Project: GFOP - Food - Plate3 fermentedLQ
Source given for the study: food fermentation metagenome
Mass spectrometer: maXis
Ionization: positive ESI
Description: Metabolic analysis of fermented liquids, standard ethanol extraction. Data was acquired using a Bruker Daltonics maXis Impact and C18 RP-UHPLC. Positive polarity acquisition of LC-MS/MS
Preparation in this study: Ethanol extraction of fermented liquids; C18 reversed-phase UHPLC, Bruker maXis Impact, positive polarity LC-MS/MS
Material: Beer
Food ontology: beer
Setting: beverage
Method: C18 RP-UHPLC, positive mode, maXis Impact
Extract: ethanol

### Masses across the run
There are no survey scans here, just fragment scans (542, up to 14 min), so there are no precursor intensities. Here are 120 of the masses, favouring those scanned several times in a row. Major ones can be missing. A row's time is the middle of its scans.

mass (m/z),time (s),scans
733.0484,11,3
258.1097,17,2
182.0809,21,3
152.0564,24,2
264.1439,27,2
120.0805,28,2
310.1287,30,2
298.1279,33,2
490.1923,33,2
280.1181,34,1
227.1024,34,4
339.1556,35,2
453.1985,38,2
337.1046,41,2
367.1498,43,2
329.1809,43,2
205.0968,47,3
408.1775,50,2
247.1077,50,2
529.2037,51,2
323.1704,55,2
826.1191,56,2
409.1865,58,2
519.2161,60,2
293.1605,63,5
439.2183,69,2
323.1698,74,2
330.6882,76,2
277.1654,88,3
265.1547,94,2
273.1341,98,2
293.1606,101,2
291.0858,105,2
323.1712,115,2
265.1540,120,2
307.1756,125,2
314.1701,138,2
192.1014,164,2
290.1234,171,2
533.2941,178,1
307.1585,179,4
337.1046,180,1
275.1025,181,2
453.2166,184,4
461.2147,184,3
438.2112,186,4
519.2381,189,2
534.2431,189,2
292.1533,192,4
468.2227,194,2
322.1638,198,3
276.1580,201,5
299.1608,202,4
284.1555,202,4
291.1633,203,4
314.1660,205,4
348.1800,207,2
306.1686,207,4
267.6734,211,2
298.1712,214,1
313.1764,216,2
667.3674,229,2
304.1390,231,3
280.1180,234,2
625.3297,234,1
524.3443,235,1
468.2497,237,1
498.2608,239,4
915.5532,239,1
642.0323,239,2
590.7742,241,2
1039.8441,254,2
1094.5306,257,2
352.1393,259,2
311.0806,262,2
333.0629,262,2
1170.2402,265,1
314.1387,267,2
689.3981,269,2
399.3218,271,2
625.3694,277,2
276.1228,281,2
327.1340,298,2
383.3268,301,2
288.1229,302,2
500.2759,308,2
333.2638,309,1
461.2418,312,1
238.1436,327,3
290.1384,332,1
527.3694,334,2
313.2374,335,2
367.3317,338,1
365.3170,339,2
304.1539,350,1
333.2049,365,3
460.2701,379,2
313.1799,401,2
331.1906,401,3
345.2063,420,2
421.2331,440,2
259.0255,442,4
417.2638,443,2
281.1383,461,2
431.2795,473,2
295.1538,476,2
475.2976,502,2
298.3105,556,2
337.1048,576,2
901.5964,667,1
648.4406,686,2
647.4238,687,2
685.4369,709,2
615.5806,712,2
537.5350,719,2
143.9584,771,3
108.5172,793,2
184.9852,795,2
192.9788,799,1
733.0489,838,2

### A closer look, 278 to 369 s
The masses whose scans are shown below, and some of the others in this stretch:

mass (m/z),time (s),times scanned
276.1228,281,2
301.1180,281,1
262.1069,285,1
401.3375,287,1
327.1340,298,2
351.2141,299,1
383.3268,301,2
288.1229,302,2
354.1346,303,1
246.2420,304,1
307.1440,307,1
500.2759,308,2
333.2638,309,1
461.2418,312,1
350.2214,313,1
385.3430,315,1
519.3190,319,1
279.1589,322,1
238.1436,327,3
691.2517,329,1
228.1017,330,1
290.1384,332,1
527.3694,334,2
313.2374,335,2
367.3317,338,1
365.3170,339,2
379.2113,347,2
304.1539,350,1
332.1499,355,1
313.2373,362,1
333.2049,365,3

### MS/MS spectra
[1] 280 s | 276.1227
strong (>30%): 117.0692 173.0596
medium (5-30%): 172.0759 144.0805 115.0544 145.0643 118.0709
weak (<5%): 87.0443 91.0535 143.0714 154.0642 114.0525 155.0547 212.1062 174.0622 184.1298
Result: C15H18NO4+; most likely C15H17NO4 as [M+H]+. No structure assigned. Confidence 0.70.
Fragment ions:
  87.0443 = C4H7O2+
  115.0544 = C9H7+
  117.0692 = C9H9+
  144.0805 = C10H10N+
  145.0643 = C10H9O+
  172.0759 = C11H10NO+
  173.0596 = C11H9O2+

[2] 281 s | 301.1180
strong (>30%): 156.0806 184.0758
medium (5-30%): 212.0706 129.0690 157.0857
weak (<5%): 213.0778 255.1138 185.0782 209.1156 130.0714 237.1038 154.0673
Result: Level 4: C16H16N2O4 | [M+H]+.
Fragment ions:
  129.0690 = C10H9+
  156.0806 = C11H10N+
  184.0758 = C12H10NO+
  212.0706 = C13H10NO2+ (C3H7NO2 lost)

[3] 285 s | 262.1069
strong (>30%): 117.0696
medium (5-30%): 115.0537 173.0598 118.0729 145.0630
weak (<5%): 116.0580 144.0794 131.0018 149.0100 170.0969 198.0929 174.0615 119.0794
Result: Ion formula C14H16NO4+; adduct and structure open. Confidence 0.95.
Fragment ions:
  115.0537 = C9H7+
  117.0696 = C9H9+
  173.0598 = C11H9O2+ (C3H7NO2 lost)

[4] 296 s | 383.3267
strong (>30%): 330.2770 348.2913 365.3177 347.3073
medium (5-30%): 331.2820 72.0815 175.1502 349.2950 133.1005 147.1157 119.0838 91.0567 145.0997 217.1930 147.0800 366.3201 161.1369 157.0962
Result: Low-mass fragments fit 147.1157 C11H15+, 133.1005 C10H13+.

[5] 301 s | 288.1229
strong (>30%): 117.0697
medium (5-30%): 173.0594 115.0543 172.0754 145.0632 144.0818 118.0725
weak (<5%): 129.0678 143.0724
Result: C16H18NO4+; most likely C16H17NO4 as [M+H]+. No structure assigned. Confidence 0.96.
Fragment ions:
  115.0543 = C9H7+
  117.0697 = C9H9+
  172.0754 = C11H10NO+
  173.0594 = C11H9O2+

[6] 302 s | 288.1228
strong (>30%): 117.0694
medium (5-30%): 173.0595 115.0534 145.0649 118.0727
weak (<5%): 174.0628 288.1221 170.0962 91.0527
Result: Ion formula C16H18NO4+; adduct and structure open. Confidence 1.00.
Fragment ions:
  115.0534 = C9H7+
  117.0694 = C9H9+
  145.0649 = C10H9O+
  173.0595 = C11H9O2+
  288.1221 = precursor

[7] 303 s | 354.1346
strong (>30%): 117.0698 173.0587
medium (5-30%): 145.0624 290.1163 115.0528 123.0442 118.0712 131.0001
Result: Tentative composition C20H20NO5+. Confidence 0.55.
Fragment ions:
  117.0698 = C9H9+
  123.0442 = C7H7O2+
  173.0587 = C11H9O2+
  290.1163 = C19H16NO2+ (CH2O2 + H2O lost)

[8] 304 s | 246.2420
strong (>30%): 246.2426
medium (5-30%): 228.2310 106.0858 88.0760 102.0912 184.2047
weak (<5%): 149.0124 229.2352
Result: Ion formula C14H32NO2+; adduct and structure open. Confidence 1.00.
Fragment ions:
  184.2047 = C12H26N+ (C2H6O2 lost)
  228.2310 = C14H30NO+ (H2O lost)
  246.2426 = precursor

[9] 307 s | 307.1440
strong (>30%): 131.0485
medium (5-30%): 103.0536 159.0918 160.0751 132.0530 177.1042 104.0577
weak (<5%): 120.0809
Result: Tentatively N-[2-(5-hydroxy-1H-indol-3-yl)ethyl]-3-phenylprop-2-enamide, O=C(C=Cc1ccccc1)NCCc1c[nH]c2ccc(O)cc12 (C19H18N2O2, [M+H]+). Confidence 0.61. Likely class: Indoles and derivatives.
Fragment ions:
  103.0536 = C8H7+
  131.0485 = C9H7O+
  159.0918 = C10H11N2+
  160.0751 = C10H10NO+
Ranked candidates for C19H18N2O2 [M+H]+:
  N-[2-(5-hydroxy-1H-indol-3-yl)ethyl]-3-phenylprop-2-enamide, O=C(C=Cc1ccccc1)NCCc1c[nH]c2ccc(O)cc12: 0.61
  not listed: 0.39

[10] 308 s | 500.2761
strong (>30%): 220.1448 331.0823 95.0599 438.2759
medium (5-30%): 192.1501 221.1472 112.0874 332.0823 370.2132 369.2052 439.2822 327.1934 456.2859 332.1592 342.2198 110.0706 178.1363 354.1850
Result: Neutral losses: CO2 to 456.2859. Low-mass fragments fit 110.0706 C5H8N3+, 95.0599 C5H7N2+.

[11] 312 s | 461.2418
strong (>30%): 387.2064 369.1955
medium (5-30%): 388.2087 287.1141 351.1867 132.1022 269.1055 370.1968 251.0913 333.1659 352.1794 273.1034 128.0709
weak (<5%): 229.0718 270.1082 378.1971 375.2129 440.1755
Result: Low-mass fragments fit 132.1022 C6H14NO2+, 128.0709 C6H10NO2+.

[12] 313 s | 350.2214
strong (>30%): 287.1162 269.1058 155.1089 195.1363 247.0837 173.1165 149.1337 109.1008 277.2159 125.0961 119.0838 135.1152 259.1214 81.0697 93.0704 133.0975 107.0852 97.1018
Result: Low-mass fragments fit 125.0961 C8H13O+, 109.1008 C8H13+, 107.0852 C8H11+, 81.0697 C6H9+.

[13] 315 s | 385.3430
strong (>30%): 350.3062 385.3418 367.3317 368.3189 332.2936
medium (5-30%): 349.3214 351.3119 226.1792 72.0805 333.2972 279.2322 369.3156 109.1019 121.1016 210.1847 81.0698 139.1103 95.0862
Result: C22H45N2O3+; most likely C22H44N2O3 as [M+H]+. No structure assigned. Confidence 0.99.
Fragment ions:
  72.0805 = C4H10N+
  81.0698 = C6H9+
  95.0862 = C7H11+
  109.1019 = C8H13+
  121.1016 = C9H13+
  210.1847 = C13H24NO+
  226.1792 = C13H24NO2+
  332.2936 = C22H38NO+ (2 H2O + NH3 lost)
  349.3214 = C22H41N2O+ (2 H2O lost)
  350.3062 = C22H40NO2+ (H2O + NH3 lost)
  367.3317 = C22H43N2O2+ (H2O lost)
  385.3418 = precursor

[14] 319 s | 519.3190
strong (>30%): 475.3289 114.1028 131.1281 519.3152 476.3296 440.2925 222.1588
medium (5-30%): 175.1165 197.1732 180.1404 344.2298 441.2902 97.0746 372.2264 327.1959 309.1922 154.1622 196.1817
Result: Neutral losses: CO2 to 475.3289. Low-mass fragments fit 131.1281 C5H15N4+.

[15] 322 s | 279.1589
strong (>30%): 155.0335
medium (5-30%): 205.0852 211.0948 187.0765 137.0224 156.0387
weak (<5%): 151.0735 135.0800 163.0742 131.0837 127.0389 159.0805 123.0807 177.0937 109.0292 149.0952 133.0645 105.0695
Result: [M+H]+ of C16H22O4, probably CC(C)=CCC1=C(O)C(O)(CC=C(C)C)C(=O)CC1=O. Confidence 0.73.
Fragment ions:
  135.0800 = C9H11O+
  137.0224 = C7H5O3+
  155.0335 = C7H7O4+
  163.0742 = C10H11O2+
  205.0852 = C12H13O3+ (C4H10O lost)
Ranked candidates for C16H22O4 [M+H]+:
  CC(C)=CCC1=C(O)C(O)(CC=C(C)C)C(=O)CC1=O: 0.73
  not listed: 0.27

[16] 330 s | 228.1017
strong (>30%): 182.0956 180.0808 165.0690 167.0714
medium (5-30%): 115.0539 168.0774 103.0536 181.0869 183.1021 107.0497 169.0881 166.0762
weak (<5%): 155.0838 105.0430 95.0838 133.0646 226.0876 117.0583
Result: C14H14NO2+; most likely C14H13NO2 as [M+H]+. No structure assigned. Confidence 0.98.
Fragment ions:
  103.0536 = C8H7+
  107.0497 = C7H7O+
  115.0539 = C9H7+
  133.0646 = C9H9O+ (C5H5NO lost)
  165.0690 = C13H9+ (CH5NO2 lost)
  180.0808 = C13H10N+ (CH4O2 lost)
  182.0956 = C13H12N+ (CH2O2 lost)

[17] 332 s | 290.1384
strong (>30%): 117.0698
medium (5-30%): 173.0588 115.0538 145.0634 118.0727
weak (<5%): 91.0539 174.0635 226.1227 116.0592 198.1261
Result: Ion formula C16H20NO4+; adduct and structure open. Confidence 1.00. Likely class: Carboxylic acids and derivatives.
Fragment ions:
  91.0539 = C7H7+
  115.0538 = C9H7+
  117.0698 = C9H9+
  173.0588 = C11H9O2+

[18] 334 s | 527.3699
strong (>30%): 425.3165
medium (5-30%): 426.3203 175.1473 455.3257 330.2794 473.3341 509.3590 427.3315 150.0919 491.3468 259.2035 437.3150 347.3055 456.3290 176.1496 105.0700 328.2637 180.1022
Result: C28H51N2O7+; most likely C28H50N2O7 as [M+H]+. No structure assigned. Confidence 0.85.
Fragment ions:
  105.0700 = C8H9+
  150.0919 = C9H12NO+
  175.1473 = C13H19+
  180.1022 = C10H14NO2+
  330.2794 = C22H36NO+
  347.3055 = C22H39N2O+
  425.3165 = C27H41N2O2+
  427.3315 = C27H43N2O2+
  437.3150 = C28H41N2O2+
  455.3257 = C28H43N2O3+
  491.3468 = C28H47N2O5+ (2 H2O lost)
  509.3590 = C28H49N2O6+ (H2O lost)

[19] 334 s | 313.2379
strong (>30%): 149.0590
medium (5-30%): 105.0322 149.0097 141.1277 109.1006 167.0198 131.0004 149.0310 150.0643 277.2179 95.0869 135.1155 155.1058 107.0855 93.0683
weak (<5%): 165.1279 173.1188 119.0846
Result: Tentative composition C18H33O4+. The call may need more than this one scan. Confidence 0.68.
Fragment ions:
  107.0855 = C8H11+
  109.1006 = C8H13+
  119.0846 = C9H11+
  135.1155 = C10H15+
  141.1277 = C9H17O+
  149.0590 = C9H9O2+
  155.1058 = C9H15O2+
  165.1279 = C11H17O+

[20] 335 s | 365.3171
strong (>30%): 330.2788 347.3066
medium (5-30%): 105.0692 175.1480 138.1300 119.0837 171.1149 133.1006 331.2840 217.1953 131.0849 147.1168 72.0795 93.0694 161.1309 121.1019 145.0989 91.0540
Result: Neutral losses: H2O to 347.3066, H2O + NH3 to 330.2788. Low-mass fragments fit 147.1168 C11H15+, 133.1006 C10H13+, 131.0849 C10H11+, 105.0692 C8H9+, 93.0694 C7H9+, 91.0540 C7H7+.

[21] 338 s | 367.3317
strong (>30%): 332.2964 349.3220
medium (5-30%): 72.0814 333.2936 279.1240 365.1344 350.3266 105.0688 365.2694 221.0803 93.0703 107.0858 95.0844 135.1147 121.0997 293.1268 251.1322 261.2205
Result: Tentative composition C22H43N2O2+. The call may need more than this one scan.

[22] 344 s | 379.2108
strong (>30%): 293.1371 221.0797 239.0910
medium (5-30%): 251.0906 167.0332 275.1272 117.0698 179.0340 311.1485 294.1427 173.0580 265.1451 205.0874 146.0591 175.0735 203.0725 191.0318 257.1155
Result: C21H31O6+; most likely C21H30O6 as [M+H]+. No structure assigned. Confidence 0.93.
Fragment ions:
  117.0698 = C9H9+
  167.0332 = C8H7O4+
  179.0340 = C9H7O4+
  221.0797 = C12H13O4+
  239.0910 = C12H15O5+
  251.0906 = C13H15O5+
  275.1272 = C16H19O4+
  293.1371 = C16H21O5+ (C5H10O lost)
  311.1485 = C16H23O6+ (C5H8 lost)

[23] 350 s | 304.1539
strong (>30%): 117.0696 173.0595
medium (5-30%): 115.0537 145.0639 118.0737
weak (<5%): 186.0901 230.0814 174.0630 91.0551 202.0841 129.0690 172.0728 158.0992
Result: Ion formula C17H22NO4+; adduct and structure open. Confidence 1.00. Likely class: Carboxylic acids and derivatives.
Fragment ions:
  115.0537 = C9H7+
  117.0696 = C9H9+
  145.0639 = C10H9O+
  173.0595 = C11H9O2+

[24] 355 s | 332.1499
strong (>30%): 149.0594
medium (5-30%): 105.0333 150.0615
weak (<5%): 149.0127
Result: [M+NH4]+ of C18H18O5: Diethylene glycol dibenzoate, O=C(OCCOCCOC(=O)c1ccccc1)c1ccccc1. Confidence 0.97. Likely class: Benzene and substituted derivatives.
Fragment ions:
  105.0333 = C7H5O+ benzoyl
  149.0594 = C9H9O2+
Ranked candidates for C18H18O5 [M+NH4]+:
  Diethylene glycol dibenzoate, O=C(OCCOCCOC(=O)c1ccccc1)c1ccccc1: 0.97
  not listed: 0.03

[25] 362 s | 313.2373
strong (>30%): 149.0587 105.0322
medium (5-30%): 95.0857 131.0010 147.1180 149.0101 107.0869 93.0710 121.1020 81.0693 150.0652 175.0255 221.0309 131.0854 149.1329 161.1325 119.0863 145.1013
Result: Tentative composition C18H33O4+. The call may need more than this one scan. Confidence 0.78.
Fragment ions:
  81.0693 = C6H9+
  95.0857 = C7H11+
  105.0322 = C7H5O+
  131.0854 = C10H11+
  145.1013 = C11H13+
  149.0587 = C9H9O2+
  149.1329 = C11H17+
  161.1325 = C12H17+

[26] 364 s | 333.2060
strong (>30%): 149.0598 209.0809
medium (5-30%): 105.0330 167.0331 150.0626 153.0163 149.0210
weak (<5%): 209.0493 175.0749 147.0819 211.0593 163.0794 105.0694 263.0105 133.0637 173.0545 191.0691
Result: C20H29O4+; most likely C20H28O4 as [M+H]+. No structure assigned. Confidence 0.88.
Fragment ions:
  105.0330 = C7H5O+
  149.0598 = C9H9O2+
  167.0331 = C8H7O4+
  209.0809 = C11H13O4+
Ranked candidates for C20H28O4 [M+H]+:
  Hulupone, CC(C)=CCC1(CC=C(C)C)C(=O)C(O)=C(C(=O)CC(C)C)C1=O: 0.18
  not listed: 0.82

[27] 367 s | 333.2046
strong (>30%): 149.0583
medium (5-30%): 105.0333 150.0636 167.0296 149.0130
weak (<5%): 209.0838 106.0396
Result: Ion formula C20H29O4+; adduct and structure open. A better scan would help confirm this.

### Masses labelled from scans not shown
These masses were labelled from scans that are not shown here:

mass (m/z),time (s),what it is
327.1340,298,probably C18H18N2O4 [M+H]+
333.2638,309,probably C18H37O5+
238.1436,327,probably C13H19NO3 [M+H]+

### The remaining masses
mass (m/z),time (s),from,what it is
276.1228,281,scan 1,probably C15H17NO4 [M+H]+
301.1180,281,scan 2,probably C16H16N2O4 [M+H]+
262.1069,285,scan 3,C14H16NO4+
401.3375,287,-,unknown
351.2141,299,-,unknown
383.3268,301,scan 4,unknown
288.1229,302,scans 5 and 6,probably C16H17NO4 [M+H]+
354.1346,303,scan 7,tentatively C20H20NO5+
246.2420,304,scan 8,C14H32NO2+
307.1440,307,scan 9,"tentatively N-[2-(5-hydroxy-1H-indol-3-yl)ethyl]-3-phenylprop-2-enamide, C19H18N2O2 [M+H]+"
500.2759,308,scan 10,unknown
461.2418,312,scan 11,unknown
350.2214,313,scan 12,unknown
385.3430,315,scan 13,probably C22H44N2O3 [M+H]+
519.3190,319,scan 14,unknown
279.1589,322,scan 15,"likely CC(C)=CCC1=C(O)C(O)(CC=C(C)C)C(=O)CC1=O, C16H22O4 [M+H]+"
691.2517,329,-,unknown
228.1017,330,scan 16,probably C14H13NO2 [M+H]+
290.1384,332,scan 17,C16H20NO4+
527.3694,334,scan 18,probably C28H50N2O7 [M+H]+
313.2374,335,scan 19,tentatively C18H33O4+
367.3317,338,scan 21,tentatively C22H43N2O2+
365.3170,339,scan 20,unknown
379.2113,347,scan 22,probably C21H30O6 [M+H]+
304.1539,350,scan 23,C17H22NO4+
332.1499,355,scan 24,"Diethylene glycol dibenzoate, C18H18O5 [M+NH4]+, usually a lab contaminant"
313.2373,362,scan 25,tentatively C18H33O4+
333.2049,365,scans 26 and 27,probably C20H28O4 [M+H]+